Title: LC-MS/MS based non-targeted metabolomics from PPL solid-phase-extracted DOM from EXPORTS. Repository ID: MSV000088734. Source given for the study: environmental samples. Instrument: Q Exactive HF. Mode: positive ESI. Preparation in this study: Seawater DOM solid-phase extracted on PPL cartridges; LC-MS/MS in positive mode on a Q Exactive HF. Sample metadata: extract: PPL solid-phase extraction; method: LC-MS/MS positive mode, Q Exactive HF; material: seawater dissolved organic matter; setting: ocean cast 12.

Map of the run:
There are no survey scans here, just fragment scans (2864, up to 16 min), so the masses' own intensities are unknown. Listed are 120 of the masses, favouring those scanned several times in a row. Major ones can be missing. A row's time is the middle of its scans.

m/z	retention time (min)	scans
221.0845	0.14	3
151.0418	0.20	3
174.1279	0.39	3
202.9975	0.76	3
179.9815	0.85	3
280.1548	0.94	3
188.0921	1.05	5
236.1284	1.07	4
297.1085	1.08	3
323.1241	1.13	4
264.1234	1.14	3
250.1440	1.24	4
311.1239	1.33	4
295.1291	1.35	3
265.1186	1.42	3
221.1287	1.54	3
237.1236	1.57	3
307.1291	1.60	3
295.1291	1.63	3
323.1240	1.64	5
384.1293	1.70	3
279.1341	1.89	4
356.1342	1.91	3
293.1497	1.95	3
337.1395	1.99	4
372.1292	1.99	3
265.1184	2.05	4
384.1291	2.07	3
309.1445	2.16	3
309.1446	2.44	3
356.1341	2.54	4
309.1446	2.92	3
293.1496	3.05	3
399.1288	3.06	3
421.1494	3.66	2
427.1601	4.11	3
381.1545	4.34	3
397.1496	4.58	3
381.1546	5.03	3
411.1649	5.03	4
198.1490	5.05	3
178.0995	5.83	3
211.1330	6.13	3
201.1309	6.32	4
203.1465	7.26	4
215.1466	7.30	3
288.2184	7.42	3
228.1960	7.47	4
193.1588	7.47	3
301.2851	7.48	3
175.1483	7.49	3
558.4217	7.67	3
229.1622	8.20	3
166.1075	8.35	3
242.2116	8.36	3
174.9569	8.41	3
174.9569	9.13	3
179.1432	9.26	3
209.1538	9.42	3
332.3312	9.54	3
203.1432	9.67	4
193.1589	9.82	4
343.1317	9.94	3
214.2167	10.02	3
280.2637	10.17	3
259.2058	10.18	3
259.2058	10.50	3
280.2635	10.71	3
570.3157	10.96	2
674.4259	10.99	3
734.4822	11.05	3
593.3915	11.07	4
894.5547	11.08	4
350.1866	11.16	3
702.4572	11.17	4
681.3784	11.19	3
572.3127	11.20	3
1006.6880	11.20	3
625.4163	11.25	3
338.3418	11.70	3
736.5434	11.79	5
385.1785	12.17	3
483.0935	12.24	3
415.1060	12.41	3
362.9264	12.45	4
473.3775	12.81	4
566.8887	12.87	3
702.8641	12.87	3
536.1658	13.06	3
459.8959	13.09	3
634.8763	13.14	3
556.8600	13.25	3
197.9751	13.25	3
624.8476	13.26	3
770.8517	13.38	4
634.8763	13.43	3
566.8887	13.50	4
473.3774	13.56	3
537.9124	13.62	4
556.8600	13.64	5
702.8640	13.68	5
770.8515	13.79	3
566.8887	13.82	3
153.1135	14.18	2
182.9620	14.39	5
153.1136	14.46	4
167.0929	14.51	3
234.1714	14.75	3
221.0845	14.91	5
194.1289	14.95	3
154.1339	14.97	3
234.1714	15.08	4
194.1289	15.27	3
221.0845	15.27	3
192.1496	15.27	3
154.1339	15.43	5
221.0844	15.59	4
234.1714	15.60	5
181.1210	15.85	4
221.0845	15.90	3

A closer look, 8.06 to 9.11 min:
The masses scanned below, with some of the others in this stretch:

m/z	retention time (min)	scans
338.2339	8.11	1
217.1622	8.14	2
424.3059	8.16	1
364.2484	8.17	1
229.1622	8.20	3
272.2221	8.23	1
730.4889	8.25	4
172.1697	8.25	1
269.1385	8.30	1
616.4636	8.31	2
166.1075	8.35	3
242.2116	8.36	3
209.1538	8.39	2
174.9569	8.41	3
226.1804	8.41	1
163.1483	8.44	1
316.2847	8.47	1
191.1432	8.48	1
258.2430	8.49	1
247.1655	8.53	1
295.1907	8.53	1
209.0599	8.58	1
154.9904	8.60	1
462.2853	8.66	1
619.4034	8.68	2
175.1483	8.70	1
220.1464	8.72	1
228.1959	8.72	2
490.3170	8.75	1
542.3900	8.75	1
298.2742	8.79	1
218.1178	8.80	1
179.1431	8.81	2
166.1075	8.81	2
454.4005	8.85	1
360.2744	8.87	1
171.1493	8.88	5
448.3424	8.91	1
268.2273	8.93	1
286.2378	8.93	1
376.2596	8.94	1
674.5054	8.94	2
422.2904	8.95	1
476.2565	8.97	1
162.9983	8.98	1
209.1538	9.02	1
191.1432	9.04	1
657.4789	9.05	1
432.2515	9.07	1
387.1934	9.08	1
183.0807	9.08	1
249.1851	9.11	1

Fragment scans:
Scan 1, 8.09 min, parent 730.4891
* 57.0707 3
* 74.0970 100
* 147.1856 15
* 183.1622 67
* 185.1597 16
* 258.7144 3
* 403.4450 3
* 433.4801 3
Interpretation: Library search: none. Tentative formulas, best first: C42H68NO9+ 0.39. Small ions: 74.0970 C4H12N+.

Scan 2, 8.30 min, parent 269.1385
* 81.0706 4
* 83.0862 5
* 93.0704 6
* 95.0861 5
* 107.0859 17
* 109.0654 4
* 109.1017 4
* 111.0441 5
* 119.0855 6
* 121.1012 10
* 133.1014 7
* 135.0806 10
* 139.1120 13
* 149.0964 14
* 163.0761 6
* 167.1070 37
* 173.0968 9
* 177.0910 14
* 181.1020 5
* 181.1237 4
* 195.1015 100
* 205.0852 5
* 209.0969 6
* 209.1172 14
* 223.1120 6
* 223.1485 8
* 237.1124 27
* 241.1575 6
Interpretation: Ion C14H21O5+, likely [M+H]+ of C14H20O5; structure open.
Peak assignments: 237.1124 C13H17O4+ (CH4O lost); 209.1172 C12H17O3+ (C2H4O2 lost); 195.1015 C11H15O3+ (C3H6O2 lost); 181.1237 C11H17O2+ (C3H4O3 lost); 177.0910 C11H13O2+ (C3H8O3 lost); 173.0968 C12H13O+; 167.1070 C10H15O2+ (C4H6O3 lost); 163.0761 C10H11O2+ (C4H10O3 lost); 149.0964 C10H13O+ (C4H8O4 lost); 139.1120 C9H15O+ (C5H6O4 lost); 135.0806 C9H11O+ (C5H10O4 lost); 133.1014 C10H13+ (C4H8O5 lost); 121.1012 C9H13+ (C5H8O5 lost); 119.0855 C9H11+ (C5H10O5 lost); 111.0441 C6H7O2+ (C8H14O3 lost); 109.1017 C8H13+ (C6H8O5 lost); 109.0654 C7H9O+ (C7H12O4 lost); 107.0859 C8H11+ (C6H10O5 lost); 95.0861 C7H11+ (C7H10O5 lost); 93.0704 C7H9+ (C7H12O5 lost); 83.0862 C6H11+ (C8H10O5 lost); 81.0706 C6H9+ (C8H12O5 lost)

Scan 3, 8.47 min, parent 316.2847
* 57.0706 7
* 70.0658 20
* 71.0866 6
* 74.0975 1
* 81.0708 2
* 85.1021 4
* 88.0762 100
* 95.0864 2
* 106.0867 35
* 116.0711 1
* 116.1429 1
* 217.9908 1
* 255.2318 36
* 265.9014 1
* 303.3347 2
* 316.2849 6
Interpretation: Ion C18H38NO3+, likely [M+H]+ of C18H37NO3; structure open. Class: Fatty Acyls.
Peak assignments: 316.2849 precursor; 255.2318 C16H31O2+ (C2H7NO lost); 106.0867 C4H12NO2+; 88.0762 C4H10NO+; 71.0866 C5H11+; 70.0658 C4H8N+; 57.0706 C4H9+
Structure candidates for C18H37NO3 [M+H]+, most likely first: N,N-bis(2-hydroxyethyl)tetradecanamide, CCCCCCCCCCCCCC(=O)N(CCO)CCO (59%); none of these (41%)

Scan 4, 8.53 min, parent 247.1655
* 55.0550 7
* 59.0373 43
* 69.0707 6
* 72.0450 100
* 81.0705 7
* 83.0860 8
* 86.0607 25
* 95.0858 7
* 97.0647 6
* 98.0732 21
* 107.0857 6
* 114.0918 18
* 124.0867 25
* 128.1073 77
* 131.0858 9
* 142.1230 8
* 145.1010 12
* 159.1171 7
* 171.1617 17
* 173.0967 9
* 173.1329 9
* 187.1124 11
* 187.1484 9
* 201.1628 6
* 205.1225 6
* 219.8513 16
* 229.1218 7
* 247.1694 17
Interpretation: Ion C11H23N2O4+, likely [M+H]+ of C11H22N2O4; structure open.
Peak assignments: 142.1230 C8H16NO+ (C3H7NO3 lost); 131.0858 C10H11+; 128.1073 C7H14NO+ (C4H9NO3 lost); 114.0918 C6H12NO+ (C5H11NO3 lost); 107.0857 C8H11+; 97.0647 C6H9O+ (C5H14N2O3 lost); 95.0858 C7H11+ (C4H12N2O4 lost); 86.0607 C4H8NO+ (C7H15NO3 lost); 83.0860 C6H11+ (C5H12N2O4 lost); 81.0705 C6H9+ (C5H14N2O4 lost); 72.0450 C3H6NO+ (C8H17NO3 lost); 69.0707 C5H9+ (C6H14N2O4 lost); 55.0550 C4H7+ (C7H16N2O4 lost)
Structure candidates for C11H22N2O4 [M+H]+, most likely first: NC(=O)CCCCCCCCCCO[N+](=O)[O-] (in silico) (10%); none of these (90%)

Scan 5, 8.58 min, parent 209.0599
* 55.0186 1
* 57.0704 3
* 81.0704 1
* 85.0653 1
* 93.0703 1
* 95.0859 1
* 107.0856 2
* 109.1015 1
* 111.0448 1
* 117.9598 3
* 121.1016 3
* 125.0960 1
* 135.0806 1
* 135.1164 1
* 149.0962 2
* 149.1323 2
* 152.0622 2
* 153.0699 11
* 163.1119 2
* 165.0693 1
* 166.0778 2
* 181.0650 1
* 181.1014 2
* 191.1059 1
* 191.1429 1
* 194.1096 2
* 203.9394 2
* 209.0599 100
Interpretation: Tentative composition C14H9O2+.

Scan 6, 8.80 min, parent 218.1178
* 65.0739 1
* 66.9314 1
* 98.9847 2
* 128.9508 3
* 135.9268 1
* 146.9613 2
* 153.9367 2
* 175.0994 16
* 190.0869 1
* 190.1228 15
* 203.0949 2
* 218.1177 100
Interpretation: Ion formula C13H16NO2+; adduct and structure open.
Peak assignments: 218.1177 precursor; 203.0949 C12H13NO2+•; 190.1228 C12H16NO+ (CO lost); 190.0869 C11H12NO2+ (C2H4 lost); 175.0994 C11H13NO+•
Structure candidates for C13H15NO2 [M+H]+, most likely first: 7-methoxy-1,2,4-trimethylindole-3-carbaldehyde, COc1ccc(C)c2c(C=O)c(C)n(C)c12 (6%); 5-methoxy-1,2,7-trimethylindole-3-carbaldehyde, COc1cc(C)c2c(c1)c(C=O)c(C)n2C (4%); none of these (90%)

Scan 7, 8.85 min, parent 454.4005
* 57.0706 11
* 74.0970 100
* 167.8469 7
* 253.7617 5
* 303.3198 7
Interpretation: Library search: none. Tentative formulas, best first: C26H52N3O3+ 0.47. Small ions: 74.0970 C4H12N+, 57.0706 C4H9+.

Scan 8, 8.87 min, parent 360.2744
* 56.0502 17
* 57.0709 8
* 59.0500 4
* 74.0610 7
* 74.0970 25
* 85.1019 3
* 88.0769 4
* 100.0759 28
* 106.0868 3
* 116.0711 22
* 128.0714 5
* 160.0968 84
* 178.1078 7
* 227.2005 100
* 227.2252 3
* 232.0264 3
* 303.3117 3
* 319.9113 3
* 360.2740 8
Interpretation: Ion C19H38NO5+, likely [M+H]+ of C19H37NO5; structure open.
Peak assignments: 360.2740 precursor; 227.2005 C14H27O2+ (C5H11NO3 lost); 178.1078 C7H16NO4+ (C12H22O lost); 160.0968 C7H14NO3+; 128.0714 C6H10NO2+; 116.0711 C5H10NO2+; 100.0759 C5H10NO+; 74.0970 C4H12N+; 74.0610 C3H8NO+; 59.0500 C3H7O+; 57.0709 C4H9+; 56.0502 C3H6N+

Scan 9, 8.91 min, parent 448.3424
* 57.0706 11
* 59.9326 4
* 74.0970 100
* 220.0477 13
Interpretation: Ion formula C27H46NO4+; adduct and structure open.
Peak assignments: 74.0970 C4H12N+; 57.0706 C4H9+

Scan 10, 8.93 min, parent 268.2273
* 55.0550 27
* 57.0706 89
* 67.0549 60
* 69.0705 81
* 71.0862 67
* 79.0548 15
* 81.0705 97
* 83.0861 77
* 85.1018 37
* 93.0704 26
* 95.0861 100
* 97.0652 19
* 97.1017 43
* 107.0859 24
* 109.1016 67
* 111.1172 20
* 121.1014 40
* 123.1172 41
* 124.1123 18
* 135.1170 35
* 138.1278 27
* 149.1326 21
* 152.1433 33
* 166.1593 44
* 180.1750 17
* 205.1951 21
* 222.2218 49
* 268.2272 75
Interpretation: Ion formula C16H30NO2+; adduct and structure open.
Peak assignments: 268.2272 precursor; 222.2218 C15H28N+ (CH2O2 lost); 205.1951 C15H25+ (CH5NO2 lost); 180.1750 C12H22N+ (C4H8O2 lost); 166.1593 C11H20N+ (C5H10O2 lost); 152.1433 C10H18N+ (C6H12O2 lost); 149.1326 C11H17+ (C5H13NO2 lost); 138.1278 C9H16N+ (C7H14O2 lost); 135.1170 C10H15+ (C6H15NO2 lost); 124.1123 C8H14N+ (C8H16O2 lost); 123.1172 C9H15+ (C7H15NO2 lost); 121.1014 C9H13+ (C7H17NO2 lost); 111.1172 C8H15+ (C8H15NO2 lost); 109.1016 C8H13+ (C8H17NO2 lost); 107.0859 C8H11+ (C8H19NO2 lost); 97.1017 C7H13+ (C9H17NO2 lost); 97.0652 C6H9O+ (C10H21NO lost); 95.0861 C7H11+ (C9H19NO2 lost); 93.0704 C7H9+ (C9H21NO2 lost); 85.1018 C6H13+ (C10H17NO2 lost); 83.0861 C6H11+ (C10H19NO2 lost); 81.0705 C6H9+ (C10H21NO2 lost); 79.0548 C6H7+ (C10H23NO2 lost); 71.0862 C5H11+ (C11H19NO2 lost); 69.0705 C5H9+ (C11H21NO2 lost); 67.0549 C5H7+; 57.0706 C4H9+; 55.0550 C4H7+
Structure candidates for C16H31NO3 [M+H-H2O]+, most likely first: Gly-C14:0, CCCCCCCCCCCCCC(=O)NCC(=O)O (20%); none of these (80%)

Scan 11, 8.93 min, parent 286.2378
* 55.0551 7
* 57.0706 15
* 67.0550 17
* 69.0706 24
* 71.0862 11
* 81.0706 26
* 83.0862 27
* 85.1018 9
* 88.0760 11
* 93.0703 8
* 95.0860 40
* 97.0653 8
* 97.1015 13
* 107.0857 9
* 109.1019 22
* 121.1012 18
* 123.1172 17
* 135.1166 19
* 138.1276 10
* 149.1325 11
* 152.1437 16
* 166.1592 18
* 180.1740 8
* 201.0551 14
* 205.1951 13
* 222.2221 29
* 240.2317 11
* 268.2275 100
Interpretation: [M+H]+ of C16H31NO3; a weak lead is Gly-C14:0, CCCCCCCCCCCCCC(=O)NCC(=O)O or something close to it.
Peak assignments: 268.2275 C16H30NO2+ (H2O lost); 222.2221 C15H28N+ (CH2O2 + H2O lost); 205.1951 C15H25+; 166.1592 C11H20N+ (C5H12O3 lost); 152.1437 C10H18N+ (C6H14O3 lost); 149.1325 C11H17+; 138.1276 C9H16N+ (C7H16O3 lost); 135.1166 C10H15+; 123.1172 C9H15+ (C7H17NO3 lost); 121.1012 C9H13+; 109.1019 C8H13+ (C8H19NO3 lost); 107.0857 C8H11+; 97.1015 C7H13+ (C9H19NO3 lost); 97.0653 C6H9O+ (C10H23NO2 lost); 95.0860 C7H11+ (C9H21NO3 lost); 93.0703 C7H9+; 88.0760 C4H10NO+ (C12H22O2 lost); 85.1018 C6H13+; 83.0862 C6H11+; 81.0706 C6H9+; 71.0862 C5H11+; 69.0706 C5H9+; 67.0550 C5H7+; 57.0706 C4H9+; 55.0551 C4H7+

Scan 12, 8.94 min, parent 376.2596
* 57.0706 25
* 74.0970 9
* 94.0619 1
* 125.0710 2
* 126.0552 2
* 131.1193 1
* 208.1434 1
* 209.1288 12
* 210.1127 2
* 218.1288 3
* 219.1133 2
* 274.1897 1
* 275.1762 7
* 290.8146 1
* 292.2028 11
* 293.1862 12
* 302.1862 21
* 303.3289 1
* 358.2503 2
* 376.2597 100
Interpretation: [M+H]+ of C21H33N3O3, probably CC(C)(C)C(=O)Nc1cc(NC(=O)C(C)(C)C)cc(NC(=O)C(C)(C)C)c1. Class: Benzene and substituted derivatives.
Peak assignments: 376.2597 precursor; 358.2503 C21H32N3O2+ (H2O lost); 293.1862 C16H25N2O3+ (C5H9N lost); 292.2028 C16H26N3O2+ (piece *Nc1cc(NC(=O)C(C)(C)C)cc(NC(=O)C(C)(C)C)c1); 275.1762 C16H23N2O2+ (piece *c1cc(NC(=O)C(C)(C)C)cc(NC(=O)C(C)(C)C)c1); 219.1133 C12H15N2O2+ (C9H19NO lost); 218.1288 C12H16N3O+ (C9H18O2 lost); 210.1127 C11H16NO3+ (C10H18N2 lost); 209.1288 C11H17N2O2+ (C10H17NO lost); 126.0552 C6H8NO2+; 125.0710 C6H9N2O+; 74.0970 C4H12N+; 57.0706 C4H9+ (piece *C(C)(C)C)
Structure candidates for C21H33N3O3 [M+H]+, most likely first: CC(C)(C)C(=O)Nc1cc(NC(=O)C(C)(C)C)cc(NC(=O)C(C)(C)C)c1 (74%); none of these (26%)

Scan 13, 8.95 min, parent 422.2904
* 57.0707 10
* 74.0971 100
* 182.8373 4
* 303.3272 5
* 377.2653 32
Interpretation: Tentative composition C24H40NO5+. A better scan would help confirm this.
Peak assignments: 74.0971 C4H12N+; 57.0707 C4H9+

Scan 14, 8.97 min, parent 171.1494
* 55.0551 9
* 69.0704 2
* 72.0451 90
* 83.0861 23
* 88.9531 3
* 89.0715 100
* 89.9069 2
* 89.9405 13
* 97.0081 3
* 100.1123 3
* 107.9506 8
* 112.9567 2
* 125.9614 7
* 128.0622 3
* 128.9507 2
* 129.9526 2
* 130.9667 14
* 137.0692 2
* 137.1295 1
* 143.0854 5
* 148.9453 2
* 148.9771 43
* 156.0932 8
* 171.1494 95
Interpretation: Ion C9H19N2O+, likely [M+H]+ of C9H18N2O; structure open.
Peak assignments: 171.1494 precursor; 89.0715 C3H9N2O+ (C6H10 lost); 83.0861 C6H11+ (C3H8N2O lost); 72.0451 C3H6NO+ (C6H13N lost); 55.0551 C4H7+ (C5H12N2O lost)
Structure candidates for C9H18N2O [M+H]+, most likely first: 3-Cyclohexyl-1,1-dimethylurea, CN(C)C(=O)NC1CCCCC1 (49%); none of these (51%)

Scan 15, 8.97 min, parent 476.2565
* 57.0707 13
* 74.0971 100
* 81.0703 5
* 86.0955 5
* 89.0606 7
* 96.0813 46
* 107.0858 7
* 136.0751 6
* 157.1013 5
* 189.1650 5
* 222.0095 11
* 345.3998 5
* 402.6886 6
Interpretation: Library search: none. No formula scored well. Small ions: 157.1013 C12H13+, 107.0858 C8H11+, 96.0813 C6H10N+, 74.0971 C4H12N+.

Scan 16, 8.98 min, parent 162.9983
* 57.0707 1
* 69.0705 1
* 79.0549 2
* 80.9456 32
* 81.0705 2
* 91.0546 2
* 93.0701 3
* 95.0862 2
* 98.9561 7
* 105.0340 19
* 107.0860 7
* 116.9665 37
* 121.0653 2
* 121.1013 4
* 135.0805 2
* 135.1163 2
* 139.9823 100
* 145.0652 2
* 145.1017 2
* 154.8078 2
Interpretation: Reads as inorganic or metal-containing ion. A better scan would help confirm this.

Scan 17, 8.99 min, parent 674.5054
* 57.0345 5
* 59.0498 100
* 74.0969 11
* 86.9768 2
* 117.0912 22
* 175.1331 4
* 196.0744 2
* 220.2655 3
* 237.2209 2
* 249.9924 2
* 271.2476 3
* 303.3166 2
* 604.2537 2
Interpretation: [M+NH4]+ of C33H68O12, probably PPG (11), CC(O)COC(C)COC(C)COC(C)COC(C)COC(C)COC(C)COC(C)COC(C)COC(C)COC(C)CO.
Peak assignments: 117.0912 C6H13O2+; 59.0498 C3H7O+; 57.0345 C3H5O+
Structure candidates for C33H68O12 [M+NH4]+, most likely first: PPG (11), CC(O)COC(C)COC(C)COC(C)COC(C)COC(C)COC(C)COC(C)COC(C)COC(C)COC(C)CO (86%); none of these (14%)

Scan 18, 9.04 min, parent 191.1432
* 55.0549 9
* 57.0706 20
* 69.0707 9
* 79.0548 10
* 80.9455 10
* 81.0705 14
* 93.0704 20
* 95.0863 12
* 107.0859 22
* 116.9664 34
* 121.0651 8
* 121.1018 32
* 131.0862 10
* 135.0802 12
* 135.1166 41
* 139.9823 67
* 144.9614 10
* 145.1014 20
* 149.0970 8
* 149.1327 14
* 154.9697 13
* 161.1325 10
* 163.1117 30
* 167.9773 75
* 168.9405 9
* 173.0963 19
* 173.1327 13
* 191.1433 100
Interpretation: Ion formula C13H19O+; adduct and structure open.
Peak assignments: 191.1433 precursor; 173.1327 C13H17+ (H2O lost); 163.1117 C11H15O+ (C2H4 lost); 161.1325 C12H17+ (CH2O lost); 149.1327 C11H17+ (C2H2O lost); 149.0970 C10H13O+ (C3H6 lost); 145.1014 C11H13+ (C2H6O lost); 135.1166 C10H15+ (C3H4O lost); 135.0802 C9H11O+ (C4H8 lost); 131.0862 C10H11+ (C3H8O lost); 121.1018 C9H13+ (C4H6O lost); 121.0651 C8H9O+ (C5H10 lost); 107.0859 C8H11+ (C5H8O lost); 95.0863 C7H11+ (C6H8O lost); 93.0704 C7H9+ (C6H10O lost); 81.0705 C6H9+ (C7H10O lost); 79.0548 C6H7+ (C7H12O lost); 69.0707 C5H9+ (C8H10O lost); 57.0706 C4H9+ (C9H10O lost); 55.0549 C4H7+ (C9H12O lost)

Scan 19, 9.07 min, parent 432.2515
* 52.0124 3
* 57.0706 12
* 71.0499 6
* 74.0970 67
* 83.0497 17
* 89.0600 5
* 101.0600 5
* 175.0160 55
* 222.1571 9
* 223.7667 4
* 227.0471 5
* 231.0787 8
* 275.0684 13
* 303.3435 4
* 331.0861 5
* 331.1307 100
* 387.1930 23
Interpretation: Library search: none. No formula scored well. Small ions: 101.0600 C5H9O2+, 83.0497 C5H7O+, 74.0970 C4H12N+, 71.0499 C4H7O+.

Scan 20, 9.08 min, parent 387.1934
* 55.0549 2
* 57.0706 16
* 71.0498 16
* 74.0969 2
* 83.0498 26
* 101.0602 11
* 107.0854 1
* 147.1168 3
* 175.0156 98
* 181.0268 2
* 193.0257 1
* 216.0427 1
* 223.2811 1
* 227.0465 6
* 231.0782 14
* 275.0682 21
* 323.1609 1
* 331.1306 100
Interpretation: Tentative composition C21H27N2O5+.
Peak assignments: 331.1306 C17H19N2O5+ (C4H8 lost); 275.0682 C13H11N2O5+ (C8H16 lost); 231.0782 C12H11N2O3+ (C9H16O2 lost); 227.0465 C12H7N2O3+ (C9H20O2 lost); 101.0602 C5H9O2+; 83.0498 C5H7O+; 71.0498 C4H7O+; 57.0706 C4H9+

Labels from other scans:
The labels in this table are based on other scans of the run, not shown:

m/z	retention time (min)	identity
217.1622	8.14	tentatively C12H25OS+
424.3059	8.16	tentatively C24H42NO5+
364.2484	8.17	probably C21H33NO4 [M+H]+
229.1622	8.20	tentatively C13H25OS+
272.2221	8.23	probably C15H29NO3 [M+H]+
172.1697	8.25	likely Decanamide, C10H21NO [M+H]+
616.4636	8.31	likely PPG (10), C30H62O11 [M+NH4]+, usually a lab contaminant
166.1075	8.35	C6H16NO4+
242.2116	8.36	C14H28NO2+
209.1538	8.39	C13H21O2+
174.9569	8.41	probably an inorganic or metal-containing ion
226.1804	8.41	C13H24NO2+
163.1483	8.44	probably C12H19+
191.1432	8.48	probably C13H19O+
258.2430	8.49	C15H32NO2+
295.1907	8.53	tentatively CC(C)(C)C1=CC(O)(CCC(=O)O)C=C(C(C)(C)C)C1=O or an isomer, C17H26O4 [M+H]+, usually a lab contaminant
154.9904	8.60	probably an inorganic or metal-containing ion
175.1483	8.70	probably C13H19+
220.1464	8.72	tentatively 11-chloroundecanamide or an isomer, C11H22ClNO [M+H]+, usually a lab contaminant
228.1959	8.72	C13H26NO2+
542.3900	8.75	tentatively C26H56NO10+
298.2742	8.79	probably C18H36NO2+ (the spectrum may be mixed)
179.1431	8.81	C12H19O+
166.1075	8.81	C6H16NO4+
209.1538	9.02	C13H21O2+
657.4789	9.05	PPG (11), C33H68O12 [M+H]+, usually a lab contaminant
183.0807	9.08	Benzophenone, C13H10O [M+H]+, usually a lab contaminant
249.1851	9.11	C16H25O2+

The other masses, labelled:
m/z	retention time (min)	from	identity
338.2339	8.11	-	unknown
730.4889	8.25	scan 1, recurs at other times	unknown (perhaps background, or a peak's tail)
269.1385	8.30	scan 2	probably C14H20O5 [M+H]+
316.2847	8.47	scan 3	probably C18H37NO3 [M+H]+
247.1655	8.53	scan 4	probably C11H22N2O4 [M+H]+
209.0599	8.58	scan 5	tentatively C14H9O2+
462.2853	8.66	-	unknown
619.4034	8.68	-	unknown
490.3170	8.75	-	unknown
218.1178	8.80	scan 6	C13H16NO2+
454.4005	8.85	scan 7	unknown
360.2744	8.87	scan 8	probably C19H37NO5 [M+H]+
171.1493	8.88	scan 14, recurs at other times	probably C9H18N2O [M+H]+ (perhaps background, or a peak's tail)
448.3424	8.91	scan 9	C27H46NO4+
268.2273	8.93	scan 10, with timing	probably [M+H-H2O]+ of the molecule that gives 286.2378 (tentatively Gly-C14:0 or an isomer)
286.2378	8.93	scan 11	tentatively Gly-C14:0 or an isomer, C16H31NO3 [M+H]+
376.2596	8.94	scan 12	likely CC(C)(C)C(=O)Nc1cc(NC(=O)C(C)(C)C)cc(NC(=O)C(C)(C)C)c1, C21H33N3O3 [M+H]+, usually a lab contaminant
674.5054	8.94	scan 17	likely PPG (11), C33H68O12 [M+NH4]+, usually a lab contaminant
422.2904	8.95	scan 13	tentatively C24H40NO5+
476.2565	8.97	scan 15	unknown
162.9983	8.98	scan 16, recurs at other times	probably an inorganic or metal-containing ion (perhaps background, or a peak's tail)
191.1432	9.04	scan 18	C13H19O+
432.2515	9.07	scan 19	unknown
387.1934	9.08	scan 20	tentatively C21H27N2O5+

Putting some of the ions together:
- At 8.93 min, 2 masses probably come from one molecule, tentatively Gly-C14:0 or an isomer (C16H31NO3): 286.2378 [M+H]+ and 268.2273 [M+H-H2O]+.